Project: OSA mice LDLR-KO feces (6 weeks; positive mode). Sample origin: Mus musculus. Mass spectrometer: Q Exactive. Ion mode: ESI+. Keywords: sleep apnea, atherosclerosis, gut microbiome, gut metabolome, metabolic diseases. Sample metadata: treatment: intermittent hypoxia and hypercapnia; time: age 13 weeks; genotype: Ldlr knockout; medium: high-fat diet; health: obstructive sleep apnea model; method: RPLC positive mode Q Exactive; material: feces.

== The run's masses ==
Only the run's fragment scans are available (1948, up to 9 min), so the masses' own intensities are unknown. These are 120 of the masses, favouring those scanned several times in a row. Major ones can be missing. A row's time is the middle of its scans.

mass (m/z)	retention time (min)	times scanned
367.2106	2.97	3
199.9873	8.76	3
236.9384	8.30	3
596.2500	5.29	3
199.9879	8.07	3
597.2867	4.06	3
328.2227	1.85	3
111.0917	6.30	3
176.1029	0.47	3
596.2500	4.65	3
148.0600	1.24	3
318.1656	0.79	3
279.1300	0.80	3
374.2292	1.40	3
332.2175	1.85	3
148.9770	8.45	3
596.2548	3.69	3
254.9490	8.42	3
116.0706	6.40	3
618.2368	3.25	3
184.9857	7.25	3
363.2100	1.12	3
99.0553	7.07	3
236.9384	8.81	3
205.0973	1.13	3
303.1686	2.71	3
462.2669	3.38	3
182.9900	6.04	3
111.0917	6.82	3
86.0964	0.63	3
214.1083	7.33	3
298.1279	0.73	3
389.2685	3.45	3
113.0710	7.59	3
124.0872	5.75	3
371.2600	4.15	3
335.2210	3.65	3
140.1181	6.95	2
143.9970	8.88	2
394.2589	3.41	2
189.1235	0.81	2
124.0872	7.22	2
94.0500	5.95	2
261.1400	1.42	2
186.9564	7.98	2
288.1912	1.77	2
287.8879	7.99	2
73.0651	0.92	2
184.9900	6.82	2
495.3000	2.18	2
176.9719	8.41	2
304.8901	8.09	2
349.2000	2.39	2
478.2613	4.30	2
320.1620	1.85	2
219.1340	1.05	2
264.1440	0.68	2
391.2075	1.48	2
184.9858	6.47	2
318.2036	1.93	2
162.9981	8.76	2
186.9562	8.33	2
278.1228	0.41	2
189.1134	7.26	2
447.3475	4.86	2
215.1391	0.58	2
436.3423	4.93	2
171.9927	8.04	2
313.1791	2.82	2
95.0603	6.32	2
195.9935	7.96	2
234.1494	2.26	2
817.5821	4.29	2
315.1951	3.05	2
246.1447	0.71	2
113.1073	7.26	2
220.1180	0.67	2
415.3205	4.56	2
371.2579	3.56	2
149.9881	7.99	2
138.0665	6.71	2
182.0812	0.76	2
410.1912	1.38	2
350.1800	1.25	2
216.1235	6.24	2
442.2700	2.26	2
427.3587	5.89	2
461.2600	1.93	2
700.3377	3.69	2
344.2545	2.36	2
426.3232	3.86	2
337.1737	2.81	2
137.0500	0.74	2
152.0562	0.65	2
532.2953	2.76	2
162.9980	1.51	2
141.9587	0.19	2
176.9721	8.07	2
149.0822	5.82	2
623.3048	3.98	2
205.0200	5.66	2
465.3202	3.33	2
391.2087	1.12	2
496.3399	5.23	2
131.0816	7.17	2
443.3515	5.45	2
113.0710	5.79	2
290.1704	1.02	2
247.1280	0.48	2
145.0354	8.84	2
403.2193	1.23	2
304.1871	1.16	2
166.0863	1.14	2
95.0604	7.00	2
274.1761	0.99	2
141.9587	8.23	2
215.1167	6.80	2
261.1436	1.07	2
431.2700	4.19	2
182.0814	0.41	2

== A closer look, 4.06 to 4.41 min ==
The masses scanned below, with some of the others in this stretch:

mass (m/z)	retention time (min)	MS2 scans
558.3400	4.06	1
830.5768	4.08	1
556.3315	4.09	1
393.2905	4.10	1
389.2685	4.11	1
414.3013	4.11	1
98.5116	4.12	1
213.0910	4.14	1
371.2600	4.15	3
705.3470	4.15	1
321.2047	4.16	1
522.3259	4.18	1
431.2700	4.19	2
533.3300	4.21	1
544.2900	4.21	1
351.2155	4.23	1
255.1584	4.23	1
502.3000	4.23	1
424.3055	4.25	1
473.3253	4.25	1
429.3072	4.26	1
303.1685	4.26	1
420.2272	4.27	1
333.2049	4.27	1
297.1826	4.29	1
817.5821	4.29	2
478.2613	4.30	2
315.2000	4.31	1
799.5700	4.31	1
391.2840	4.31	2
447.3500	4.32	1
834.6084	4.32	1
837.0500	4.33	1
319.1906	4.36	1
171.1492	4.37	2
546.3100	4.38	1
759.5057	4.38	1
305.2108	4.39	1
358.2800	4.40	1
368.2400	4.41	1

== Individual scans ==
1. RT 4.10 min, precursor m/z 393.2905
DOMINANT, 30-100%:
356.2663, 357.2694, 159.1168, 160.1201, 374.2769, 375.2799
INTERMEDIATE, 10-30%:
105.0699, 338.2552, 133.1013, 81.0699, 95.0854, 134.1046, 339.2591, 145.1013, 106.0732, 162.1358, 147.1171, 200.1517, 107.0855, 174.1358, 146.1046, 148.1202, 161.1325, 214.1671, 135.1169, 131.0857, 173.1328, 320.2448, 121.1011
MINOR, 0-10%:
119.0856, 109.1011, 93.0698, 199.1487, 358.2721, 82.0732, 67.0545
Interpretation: Losses from the precursor: H2O to 375.2799, 2 H2O to 357.2694, 3 H2O to 339.2591. Fragments with one fitting formula: 173.1328 C13H17+, 161.1325 C12H17+, 159.1168 C12H15+, 147.1171 C11H15+, 145.1013 C11H13+, 135.1169 C10H15+, 133.1013 C10H13+, 131.0857 C10H11+, 121.1011 C9H13+, 119.0856 C9H11+, 109.1011 C8H13+, 107.0855 C8H11+, 105.0699 C8H9+, 95.0854 C7H11+, 93.0698 C7H9+, 81.0699 C6H9+, 67.0545 C5H7+. No confident formula. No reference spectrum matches.

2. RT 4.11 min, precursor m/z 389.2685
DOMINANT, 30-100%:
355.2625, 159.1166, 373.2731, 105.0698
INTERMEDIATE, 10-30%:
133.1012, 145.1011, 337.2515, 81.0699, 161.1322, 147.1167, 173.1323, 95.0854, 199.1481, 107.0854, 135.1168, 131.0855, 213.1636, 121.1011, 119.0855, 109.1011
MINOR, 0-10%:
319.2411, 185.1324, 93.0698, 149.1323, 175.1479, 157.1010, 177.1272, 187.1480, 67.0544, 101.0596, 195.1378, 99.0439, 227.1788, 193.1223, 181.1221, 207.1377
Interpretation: The ion is C24H37O4+. Likely class: Steroids and steroid derivatives.
Fragment ions:
227.1788 C17H23+
213.1636 C16H21+
207.1377 C13H19O2+
199.1481 C15H19+
195.1378 C12H19O2+
193.1223 C12H17O2+
187.1480 C14H19+
185.1324 C14H17+
181.1221 C11H17O2+
177.1272 C12H17O+
175.1479 C13H19+
173.1323 C13H17+
161.1322 C12H17+
159.1166 C12H15+
157.1010 C12H13+
149.1323 C11H17+
147.1167 C11H15+
145.1011 C11H13+
135.1168 C10H15+
133.1012 C10H13+
131.0855 C10H11+
121.1011 C9H13+
119.0855 C9H11+
109.1011 C8H13+
107.0854 C8H11+
105.0698 C8H9+
101.0596 C5H9O2+
99.0439 C5H7O2+
95.0854 C7H11+
93.0698 C7H9+
81.0699 C6H9+
67.0544 C5H7+

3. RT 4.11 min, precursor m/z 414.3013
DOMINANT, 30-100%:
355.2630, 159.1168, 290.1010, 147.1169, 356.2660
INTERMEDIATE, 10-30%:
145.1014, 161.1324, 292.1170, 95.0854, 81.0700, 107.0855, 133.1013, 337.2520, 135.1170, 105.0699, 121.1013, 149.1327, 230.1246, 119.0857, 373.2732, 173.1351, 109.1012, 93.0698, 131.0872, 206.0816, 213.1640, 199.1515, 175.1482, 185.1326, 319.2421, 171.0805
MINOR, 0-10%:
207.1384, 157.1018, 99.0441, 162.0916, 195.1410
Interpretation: [M+H-2H2O]+ of C26H43NO5; a weak lead is Glycoursodeoxycholic acid, CC(CCC(=O)NCC(=O)O)C1CCC2C3C(O)CC4CC(O)CCC4(C)C3CCC12C or something close to it. Likely class: Steroids and steroid derivatives.
Fragment ions:
373.2732 C24H37O3+ (C2H3N lost)
355.2630 C24H35O2+ (C2H5NO lost)
337.2520 C24H33O+ (C2H7NO2 lost)
319.2421 C24H31+
213.1640 C16H21+
207.1384 C13H19O2+
206.0816 C11H12NO3+
185.1326 C14H17+
175.1482 C13H19+
171.0805 C12H11O+
162.0916 C10H12NO+
161.1324 C12H17+
159.1168 C12H15+
157.1018 C12H13+
149.1327 C11H17+
147.1169 C11H15+
145.1014 C11H13+
135.1170 C10H15+
133.1013 C10H13+
121.1013 C9H13+
119.0857 C9H11+
109.1012 C8H13+
107.0855 C8H11+
105.0699 C8H9+
99.0441 C5H7O2+
95.0854 C7H11+
93.0698 C7H9+
81.0700 C6H9+
Possible structures (probability):
Glycoursodeoxycholic acid, CC(CCC(=O)NCC(=O)O)C1CCC2C3C(O)CC4CC(O)CCC4(C)C3CCC12C as [M+H-2H2O]+ 20%
Glycohyodeoxycholic acid, CC(CCC(=O)NCC(=O)O)C1CCC2C3CC(O)C4CC(O)CCC4(C)C3CCC12C as [M+H-2H2O]+ 8%
CC(CCC(=O)O)C1CCC2C3C(O)CC4CC(OC(=O)CN)CCC4(C)C3CCC12C as [M+H-2H2O]+ 7%
CC(CCC(=O)NCC(=O)O)C1CCC2C3CC=C4CC(O)CCC4(C)C3CCC12C as [M+H-H2O]+ 4%
something else 61%

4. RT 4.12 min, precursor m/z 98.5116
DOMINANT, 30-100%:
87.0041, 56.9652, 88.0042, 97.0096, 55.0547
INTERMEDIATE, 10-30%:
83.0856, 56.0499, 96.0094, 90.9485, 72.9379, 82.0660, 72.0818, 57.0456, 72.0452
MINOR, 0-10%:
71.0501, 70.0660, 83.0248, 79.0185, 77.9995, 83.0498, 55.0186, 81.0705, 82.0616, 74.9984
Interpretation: No confident formula. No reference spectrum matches.

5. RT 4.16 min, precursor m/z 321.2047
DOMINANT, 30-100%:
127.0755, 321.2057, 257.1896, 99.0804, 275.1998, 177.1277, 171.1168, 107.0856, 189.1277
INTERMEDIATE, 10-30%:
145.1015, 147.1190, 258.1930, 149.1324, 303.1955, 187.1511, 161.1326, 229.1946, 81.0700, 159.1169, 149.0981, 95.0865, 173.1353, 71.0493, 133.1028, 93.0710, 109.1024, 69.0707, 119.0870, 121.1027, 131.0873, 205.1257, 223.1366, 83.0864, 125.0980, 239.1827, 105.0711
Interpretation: Ion C19H29O4+, likely [M+H]+ of C19H28O4; structure open.
Fragment ions:
321.2057 C19H29O4+ precursor
303.1955 C19H27O3+ (H2O lost)
275.1998 C18H27O2+ (CH2O2 lost)
257.1896 C18H25O+ (CH2O2 + H2O lost)
229.1946 C17H25+ (C2H4O4 lost)
189.1277 C13H17O+
177.1277 C12H17O+
171.1168 C13H15+
161.1326 C12H17+
159.1169 C12H15+
149.1324 C11H17+
145.1015 C11H13+
127.0755 C7H11O2+
109.1024 C8H13+
107.0856 C8H11+
105.0711 C8H9+
99.0804 C6H11O+
95.0865 C7H11+
93.0710 C7H9+
83.0864 C6H11+
81.0700 C6H9+
71.0493 C4H7O+
69.0707 C5H9+

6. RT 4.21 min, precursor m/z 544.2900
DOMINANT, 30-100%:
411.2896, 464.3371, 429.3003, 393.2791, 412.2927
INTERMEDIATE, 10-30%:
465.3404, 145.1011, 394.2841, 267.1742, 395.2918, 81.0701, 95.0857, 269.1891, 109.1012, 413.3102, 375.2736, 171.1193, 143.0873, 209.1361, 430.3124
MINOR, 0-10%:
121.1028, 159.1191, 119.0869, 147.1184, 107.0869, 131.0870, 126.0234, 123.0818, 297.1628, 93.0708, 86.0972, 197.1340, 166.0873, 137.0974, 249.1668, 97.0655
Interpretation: Ion formula probably C27H46NO8S+.
Fragment ions:
464.3371 C27H46NO5+ (SO3 lost)
429.3003 C24H45O4S+
413.3102 C24H45O3S+
411.2896 C24H43O3S+
297.1628 C23H21+
269.1891 C19H25O+
267.1742 C19H23O+
249.1668 C16H25S+
209.1361 C13H21S+
197.1340 C15H17+
171.1193 C10H19S+
166.0873 C9H12NO2+
159.1191 C9H19S+
145.1011 C11H13+
137.0974 C9H13O+
109.1012 C8H13+
97.0655 C6H9O+
95.0857 C7H11+
93.0708 C7H9+
86.0972 C5H12N+
81.0701 C6H9+

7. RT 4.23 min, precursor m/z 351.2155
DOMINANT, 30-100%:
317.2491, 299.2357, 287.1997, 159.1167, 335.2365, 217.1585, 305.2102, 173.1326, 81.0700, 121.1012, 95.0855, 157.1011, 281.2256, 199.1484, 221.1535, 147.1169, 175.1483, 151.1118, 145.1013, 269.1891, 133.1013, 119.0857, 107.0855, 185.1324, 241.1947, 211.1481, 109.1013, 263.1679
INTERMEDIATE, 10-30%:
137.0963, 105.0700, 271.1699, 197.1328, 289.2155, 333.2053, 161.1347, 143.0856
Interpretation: Ion C20H31O5+, likely [M+H]+ of C20H30O5; structure open.
Fragment ions:
333.2053 C20H29O4+ (H2O lost)
305.2102 C19H29O3+ (CH2O2 lost)
289.2155 C19H29O2+ (CH2O3 lost)
287.1997 C19H27O2+ (CH2O2 + H2O lost)
271.1699 C18H23O2+
269.1891 C19H25O+
241.1947 C18H25+
221.1535 C14H21O2+
217.1585 C15H21O+
199.1484 C15H19+
185.1324 C14H17+
175.1483 C13H19+
173.1326 C13H17+
159.1167 C12H15+
157.1011 C12H13+
151.1118 C10H15O+
147.1169 C11H15+
145.1013 C11H13+
143.0856 C11H11+
137.0963 C9H13O+
133.1013 C10H13+
121.1012 C9H13+
119.0857 C9H11+
109.1013 C8H13+
107.0855 C8H11+
105.0700 C8H9+
95.0855 C7H11+
81.0700 C6H9+

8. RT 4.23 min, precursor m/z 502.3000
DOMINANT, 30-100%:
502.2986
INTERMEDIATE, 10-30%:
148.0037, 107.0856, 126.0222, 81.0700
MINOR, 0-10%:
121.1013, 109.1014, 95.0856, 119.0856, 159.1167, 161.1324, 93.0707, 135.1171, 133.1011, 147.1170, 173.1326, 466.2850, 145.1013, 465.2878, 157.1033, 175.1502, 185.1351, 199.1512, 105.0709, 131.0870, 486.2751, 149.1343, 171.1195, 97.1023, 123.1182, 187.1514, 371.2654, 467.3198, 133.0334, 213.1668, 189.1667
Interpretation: Fragments with one fitting formula: 173.1326 C13H17+, 161.1324 C12H17+, 159.1167 C12H15+, 147.1170 C11H15+, 145.1013 C11H13+, 135.1171 C10H15+, 133.1011 C10H13+, 121.1013 C9H13+, 119.0856 C9H11+, 109.1014 C8H13+, 107.0856 C8H11+, 105.0709 C8H9+, 97.1023 C7H13+, 95.0856 C7H11+, 93.0707 C7H9+, 81.0700 C6H9+. Tentative formulas, best first: C29H44NO4S+, score 0.19. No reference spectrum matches.

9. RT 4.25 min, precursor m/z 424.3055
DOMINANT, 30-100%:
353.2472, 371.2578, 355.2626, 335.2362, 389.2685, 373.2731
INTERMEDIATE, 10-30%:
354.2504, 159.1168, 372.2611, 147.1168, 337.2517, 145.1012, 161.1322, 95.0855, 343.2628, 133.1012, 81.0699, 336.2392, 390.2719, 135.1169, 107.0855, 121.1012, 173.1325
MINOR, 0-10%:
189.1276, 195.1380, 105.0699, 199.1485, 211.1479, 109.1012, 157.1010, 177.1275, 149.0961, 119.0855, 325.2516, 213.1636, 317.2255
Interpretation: [M+NH4]+ of C24H38O5; a weak lead is 3-alpha-7-beta-12-keto, CC(CCC(=O)O)C1CCC2C3C(O)CC4CC(O)CCC4(C)C3CC(=O)C12C or something close to it. Likely class: Steroids and steroid derivatives.
Fragment ions:
389.2685 C24H37O4+ (H2O + NH3 lost)
371.2578 C24H35O3+ (2 H2O + NH3 lost)
353.2472 C24H33O2+
343.2628 C23H35O2+
335.2362 C24H31O+
325.2516 C23H33O+
213.1636 C16H21+
211.1479 C16H19+
199.1485 C15H19+
195.1380 C12H19O2+
189.1276 C13H17O+
177.1275 C12H17O+
173.1325 C13H17+
161.1322 C12H17+
159.1168 C12H15+
157.1010 C12H13+
149.0961 C10H13O+
147.1168 C11H15+
145.1012 C11H13+
135.1169 C10H15+
133.1012 C10H13+
121.1012 C9H13+
119.0855 C9H11+
109.1012 C8H13+
107.0855 C8H11+
105.0699 C8H9+
95.0855 C7H11+
81.0699 C6H9+
Possible structures for C24H38O5 [M+NH4]+ (probability):
3-alpha-7-beta-12-keto, CC(CCC(=O)O)C1CCC2C3C(O)CC4CC(O)CCC4(C)C3CC(=O)C12C 16%
CC(CCC(=O)O)C1CCC2C3C(O)C(=O)C4CC(O)CCC4(C)C3CCC12C 8%
CC(CCC(=O)O)C1CCC2C3CCC4CC(O)CCC4(C)C3CC(=O)OC12C 6%
CC(CCC(=O)O)C1CCC2C3C(O)CC4CC(O)CCC4(C)C3C(=O)CC12C 4%
3alpha,12beta-Dihydroxy-11-oxo-5beta-cholan-24-oic Acid, CC(CCC(=O)O)C1CCC2C3CCC4CC(O)CCC4(C)C3C(=O)C(O)C12C 4%
something else 62%

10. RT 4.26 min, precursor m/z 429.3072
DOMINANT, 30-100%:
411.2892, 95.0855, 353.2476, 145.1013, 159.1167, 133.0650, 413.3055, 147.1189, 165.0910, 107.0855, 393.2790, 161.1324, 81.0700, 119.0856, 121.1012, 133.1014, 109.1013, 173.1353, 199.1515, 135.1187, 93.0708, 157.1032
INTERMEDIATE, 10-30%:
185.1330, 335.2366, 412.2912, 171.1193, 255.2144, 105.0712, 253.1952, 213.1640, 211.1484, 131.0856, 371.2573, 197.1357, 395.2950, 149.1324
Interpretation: Ion formula probably C21H41N4O5+. The call may need more than this one scan.
Fragment ions:
253.1952 C19H25+
213.1640 C16H21+
211.1484 C16H19+
185.1330 C14H17+
165.0910 C10H13O2+
161.1324 C12H17+
159.1167 C12H15+
149.1324 C11H17+
145.1013 C11H13+
133.1014 C10H13+
133.0650 C9H9O+
131.0856 C10H11+
121.1012 C9H13+
119.0856 C9H11+
109.1013 C8H13+
107.0855 C8H11+
95.0855 C7H11+
93.0708 C7H9+
81.0700 C6H9+

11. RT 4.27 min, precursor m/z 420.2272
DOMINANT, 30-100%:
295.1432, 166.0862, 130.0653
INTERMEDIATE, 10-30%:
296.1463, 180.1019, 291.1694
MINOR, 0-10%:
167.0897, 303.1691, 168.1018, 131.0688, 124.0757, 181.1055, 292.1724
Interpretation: Ion formula probably C25H30N3O3+.
Fragment ions:
303.1691 C17H23N2O3+
295.1432 C18H19N2O2+
291.1694 C16H23N2O3+
180.1019 C10H14NO2+
166.0862 C9H12NO2+
130.0653 C9H8N+

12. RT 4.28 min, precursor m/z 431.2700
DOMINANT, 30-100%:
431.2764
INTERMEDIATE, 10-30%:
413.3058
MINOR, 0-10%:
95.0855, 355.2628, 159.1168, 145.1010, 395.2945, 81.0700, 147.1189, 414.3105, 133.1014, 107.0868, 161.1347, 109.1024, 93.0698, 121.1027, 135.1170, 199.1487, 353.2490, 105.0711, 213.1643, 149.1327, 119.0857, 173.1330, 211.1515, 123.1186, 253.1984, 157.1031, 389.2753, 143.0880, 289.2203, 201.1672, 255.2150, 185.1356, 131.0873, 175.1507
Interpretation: Losses from the precursor: HCl to 395.2945. Fragments with one fitting formula: 173.1330 C13H17+, 159.1168 C12H15+, 149.1327 C11H17+, 145.1010 C11H13+, 135.1170 C10H15+, 133.1014 C10H13+, 119.0857 C9H11+, 109.1024 C8H13+, 107.0868 C8H11+, 105.0711 C8H9+, 95.0855 C7H11+, 93.0698 C7H9+, 81.0700 C6H9+. No confident formula. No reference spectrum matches.

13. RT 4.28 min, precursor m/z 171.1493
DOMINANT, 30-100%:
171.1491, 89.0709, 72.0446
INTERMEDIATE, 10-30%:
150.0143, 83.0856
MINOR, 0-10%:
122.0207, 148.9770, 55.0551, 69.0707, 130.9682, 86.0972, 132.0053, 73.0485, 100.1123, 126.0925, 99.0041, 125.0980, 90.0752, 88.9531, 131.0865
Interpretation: Tentatively 3-Cyclohexyl-1,1-dimethylurea, CN(C)C(=O)NC1CCCCC1 (C9H18N2O, [M+H]+).
Fragment ions:
171.1491 C9H19N2O+ precursor
89.0709 C3H9N2O+ (C6H10 lost)
86.0972 C5H12N+ (C4H7NO lost)
83.0856 C6H11+ (C3H8N2O lost)
72.0446 C3H6NO+ (C6H13N lost)
69.0707 C5H9+
55.0551 C4H7+
Possible structures for C9H18N2O [M+H]+ (probability):
3-Cyclohexyl-1,1-dimethylurea, CN(C)C(=O)NC1CCCCC1 63%
something else 37%

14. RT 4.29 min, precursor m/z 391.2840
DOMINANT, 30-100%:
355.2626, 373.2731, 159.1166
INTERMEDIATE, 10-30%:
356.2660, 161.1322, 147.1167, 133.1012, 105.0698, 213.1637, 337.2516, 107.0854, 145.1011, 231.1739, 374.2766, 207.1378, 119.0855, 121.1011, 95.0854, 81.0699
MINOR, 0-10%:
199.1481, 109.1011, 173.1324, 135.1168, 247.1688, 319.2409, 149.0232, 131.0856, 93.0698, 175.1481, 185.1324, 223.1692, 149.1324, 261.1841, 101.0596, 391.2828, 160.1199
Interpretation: Likely cholic acid, CC(CCC(=O)O)C1CCC2C3C(O)CC4CC(O)CCC4(C)C3CC(O)C12C or a close isomer (C24H40O5, [M+H-H2O]+). Likely class: Steroids and steroid derivatives.
Fragment ions:
391.2828 C24H39O4+ precursor
373.2731 C24H37O3+ (H2O lost)
355.2626 C24H35O2+ (2 H2O lost)
337.2516 C24H33O+ (3 H2O lost)
319.2409 C24H31+
261.1841 C17H25O2+
247.1688 C16H23O2+
231.1739 C16H23O+
223.1692 C14H23O2+
213.1637 C16H21+
207.1378 C13H19O2+
199.1481 C15H19+
185.1324 C14H17+
175.1481 C13H19+
173.1324 C13H17+
161.1322 C12H17+
159.1166 C12H15+
149.1324 C11H17+
149.0232 C8H5O3+
147.1167 C11H15+
145.1011 C11H13+
135.1168 C10H15+
133.1012 C10H13+
131.0856 C10H11+
121.1011 C9H13+
119.0855 C9H11+
109.1011 C8H13+
107.0854 C8H11+
105.0698 C8H9+
101.0596 C5H9O2+
95.0854 C7H11+
93.0698 C7H9+
81.0699 C6H9+
Possible structures (probability):
cholic acid, CC(CCC(=O)O)C1CCC2C3C(O)CC4CC(O)CCC4(C)C3CC(O)C12C as [M+H-H2O]+ 35%
CC(CCC(=O)O)C1CCC2C3CCC4CC(O)CCC4(C)C34OC4CC12C as [M+H]+ 4%
3beta-Hydroxy-11-oxo-5beta-cholan-24-oic Acid, CC(CCC(=O)O)C1CCC2C3CCC4CC(O)CCC4(C)C3C(=O)CC12C as [M+H]+ 4%
CC(CCC(=O)O)C1CCC2C3C(O)CC4CC(O)CCC4(C)C3C(O)CC12C as [M+H-H2O]+ 4%
3alpha,12alpha,15alpha-Trihydroxy-5beta-cholan-24-oic Acid, CC(CCC(=O)O)C1CC(O)C2C3CCC4CC(O)CCC4(C)C3CC(O)C12C as [M+H-H2O]+ 4%
something else 49%

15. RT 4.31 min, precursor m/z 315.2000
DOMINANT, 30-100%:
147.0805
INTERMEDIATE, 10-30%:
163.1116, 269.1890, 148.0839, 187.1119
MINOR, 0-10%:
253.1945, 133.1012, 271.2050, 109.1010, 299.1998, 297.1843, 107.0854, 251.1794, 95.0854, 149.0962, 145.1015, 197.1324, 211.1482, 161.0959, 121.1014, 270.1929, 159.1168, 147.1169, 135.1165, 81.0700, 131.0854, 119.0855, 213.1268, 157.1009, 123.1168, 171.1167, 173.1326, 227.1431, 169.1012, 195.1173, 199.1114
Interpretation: Fragments with one fitting formula: 109.1010 C8H13+. No confident formula. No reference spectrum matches.

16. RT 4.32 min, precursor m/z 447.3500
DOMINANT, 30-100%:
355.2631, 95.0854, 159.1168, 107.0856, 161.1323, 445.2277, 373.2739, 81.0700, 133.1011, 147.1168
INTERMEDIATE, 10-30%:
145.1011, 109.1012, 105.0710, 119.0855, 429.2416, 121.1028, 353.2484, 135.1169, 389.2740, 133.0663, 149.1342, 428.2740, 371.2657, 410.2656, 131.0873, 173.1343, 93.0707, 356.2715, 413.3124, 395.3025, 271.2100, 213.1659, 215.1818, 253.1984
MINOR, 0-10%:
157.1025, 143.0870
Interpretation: Ion formula probably C28H47O4+. A better scan would help confirm this.
Fragment ions:
373.2739 C24H37O3+ (C4H10O lost)
356.2715 C24H36O2+•
161.1323 C12H17+
159.1168 C12H15+
147.1168 C11H15+
145.1011 C11H13+
135.1169 C10H15+
133.1011 C10H13+
119.0855 C9H11+
109.1012 C8H13+
107.0856 C8H11+
105.0710 C8H9+
95.0854 C7H11+
93.0707 C7H9+
81.0700 C6H9+

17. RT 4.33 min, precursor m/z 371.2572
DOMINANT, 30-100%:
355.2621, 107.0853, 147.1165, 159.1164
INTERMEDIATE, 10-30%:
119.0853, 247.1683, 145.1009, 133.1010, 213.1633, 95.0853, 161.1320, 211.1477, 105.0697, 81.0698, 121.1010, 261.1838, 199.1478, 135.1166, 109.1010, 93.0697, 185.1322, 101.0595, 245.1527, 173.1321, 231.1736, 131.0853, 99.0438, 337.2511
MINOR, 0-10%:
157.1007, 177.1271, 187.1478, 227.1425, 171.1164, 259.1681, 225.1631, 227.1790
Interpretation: The ion is C24H35O3+.
Fragment ions:
261.1838 C17H25O2+
259.1681 C17H23O2+
247.1683 C16H23O2+
245.1527 C16H21O2+
231.1736 C16H23O+
227.1790 C17H23+
227.1425 C16H19O+
225.1631 C17H21+
213.1633 C16H21+
211.1477 C16H19+
199.1478 C15H19+
187.1478 C14H19+
185.1322 C14H17+
177.1271 C12H17O+
173.1321 C13H17+
171.1164 C13H15+
161.1320 C12H17+
159.1164 C12H15+
157.1007 C12H13+
147.1165 C11H15+
145.1009 C11H13+
135.1166 C10H15+
133.1010 C10H13+
131.0853 C10H11+
121.1010 C9H13+
119.0853 C9H11+
109.1010 C8H13+
107.0853 C8H11+
105.0697 C8H9+
101.0595 C5H9O2+
99.0438 C5H7O2+
95.0853 C7H11+
93.0697 C7H9+
81.0698 C6H9+

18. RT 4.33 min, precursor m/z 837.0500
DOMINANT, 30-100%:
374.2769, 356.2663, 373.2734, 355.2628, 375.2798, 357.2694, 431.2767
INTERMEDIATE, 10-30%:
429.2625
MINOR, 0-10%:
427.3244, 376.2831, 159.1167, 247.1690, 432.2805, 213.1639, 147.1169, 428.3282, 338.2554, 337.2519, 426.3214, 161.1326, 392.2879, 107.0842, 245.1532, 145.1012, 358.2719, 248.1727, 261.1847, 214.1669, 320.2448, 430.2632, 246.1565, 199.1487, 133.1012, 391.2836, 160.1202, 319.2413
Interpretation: Fragments with one fitting formula: 159.1167 C12H15+, 147.1169 C11H15+. No confident formula. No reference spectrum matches.

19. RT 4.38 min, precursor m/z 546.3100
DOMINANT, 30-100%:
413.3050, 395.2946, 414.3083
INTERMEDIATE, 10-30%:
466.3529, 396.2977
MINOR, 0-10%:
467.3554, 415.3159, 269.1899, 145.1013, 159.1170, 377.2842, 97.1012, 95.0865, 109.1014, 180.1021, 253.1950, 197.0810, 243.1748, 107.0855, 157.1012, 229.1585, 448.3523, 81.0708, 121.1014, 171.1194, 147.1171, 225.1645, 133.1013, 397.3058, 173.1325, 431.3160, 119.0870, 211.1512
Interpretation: The ion is C27H48NO8S+.

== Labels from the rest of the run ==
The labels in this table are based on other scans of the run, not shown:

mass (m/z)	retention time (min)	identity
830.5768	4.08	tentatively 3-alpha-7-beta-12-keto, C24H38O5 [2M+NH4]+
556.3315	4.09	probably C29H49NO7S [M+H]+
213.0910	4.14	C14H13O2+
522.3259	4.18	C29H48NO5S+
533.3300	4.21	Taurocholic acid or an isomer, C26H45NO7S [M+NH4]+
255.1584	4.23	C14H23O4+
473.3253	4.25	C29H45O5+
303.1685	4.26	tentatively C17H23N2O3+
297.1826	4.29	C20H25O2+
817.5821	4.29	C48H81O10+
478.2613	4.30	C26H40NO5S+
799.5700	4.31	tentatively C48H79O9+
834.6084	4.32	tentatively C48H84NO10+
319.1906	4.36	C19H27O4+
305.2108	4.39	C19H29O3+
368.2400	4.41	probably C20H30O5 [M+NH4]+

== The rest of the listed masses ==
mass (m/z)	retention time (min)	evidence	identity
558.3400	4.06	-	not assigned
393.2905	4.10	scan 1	not assigned
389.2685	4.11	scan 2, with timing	probably [M+H-H2O]+ of the molecule that gives 830.5768 (tentatively 3-alpha-7-beta-12-keto)
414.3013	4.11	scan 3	tentatively Glycoursodeoxycholic acid or an isomer, C26H43NO5 [M+H-2H2O]+
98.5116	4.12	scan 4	not assigned
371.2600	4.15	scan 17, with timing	probably [M+H-2H2O]+ of the molecule that gives 830.5768 (tentatively 3-alpha-7-beta-12-keto)
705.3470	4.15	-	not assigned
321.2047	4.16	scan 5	probably C19H28O4 [M+H]+
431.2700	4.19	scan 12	not assigned
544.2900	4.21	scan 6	tentatively C27H46NO8S+
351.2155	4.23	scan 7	probably C20H30O5 [M+H]+
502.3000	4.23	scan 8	not assigned
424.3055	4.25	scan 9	tentatively 3-alpha-7-beta-12-keto or an isomer, C24H38O5 [M+NH4]+
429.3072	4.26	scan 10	tentatively C21H41N4O5+
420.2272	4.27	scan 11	tentatively C25H30N3O3+
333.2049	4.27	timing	probably [M+H-H2O]+ of the molecule that gives 351.2155 (C20H30O5)
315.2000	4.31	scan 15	not assigned
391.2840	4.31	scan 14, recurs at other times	likely cholic acid or an isomer, C24H40O5 [M+H-H2O]+ (perhaps background, or a peak's tail)
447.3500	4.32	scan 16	tentatively C28H47O4+
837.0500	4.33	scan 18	not assigned
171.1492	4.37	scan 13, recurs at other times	tentatively 3-Cyclohexyl-1,1-dimethylurea, C9H18N2O [M+H]+ (perhaps background, or a peak's tail)
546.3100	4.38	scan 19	probably C27H48NO8S+
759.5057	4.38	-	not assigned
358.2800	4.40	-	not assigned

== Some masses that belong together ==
- At 4.08 min, 3 masses probably come from one molecule, tentatively 3-alpha-7-beta-12-keto (C24H38O5): 830.5768 [2M+NH4]+, 389.2685 [M+H-H2O]+ and 371.2600 [M+H-2H2O]+.
- At 4.23 min, 2 masses probably come from one molecule, C20H30O5: 351.2155 [M+H]+ and 333.2049 [M+H-H2O]+.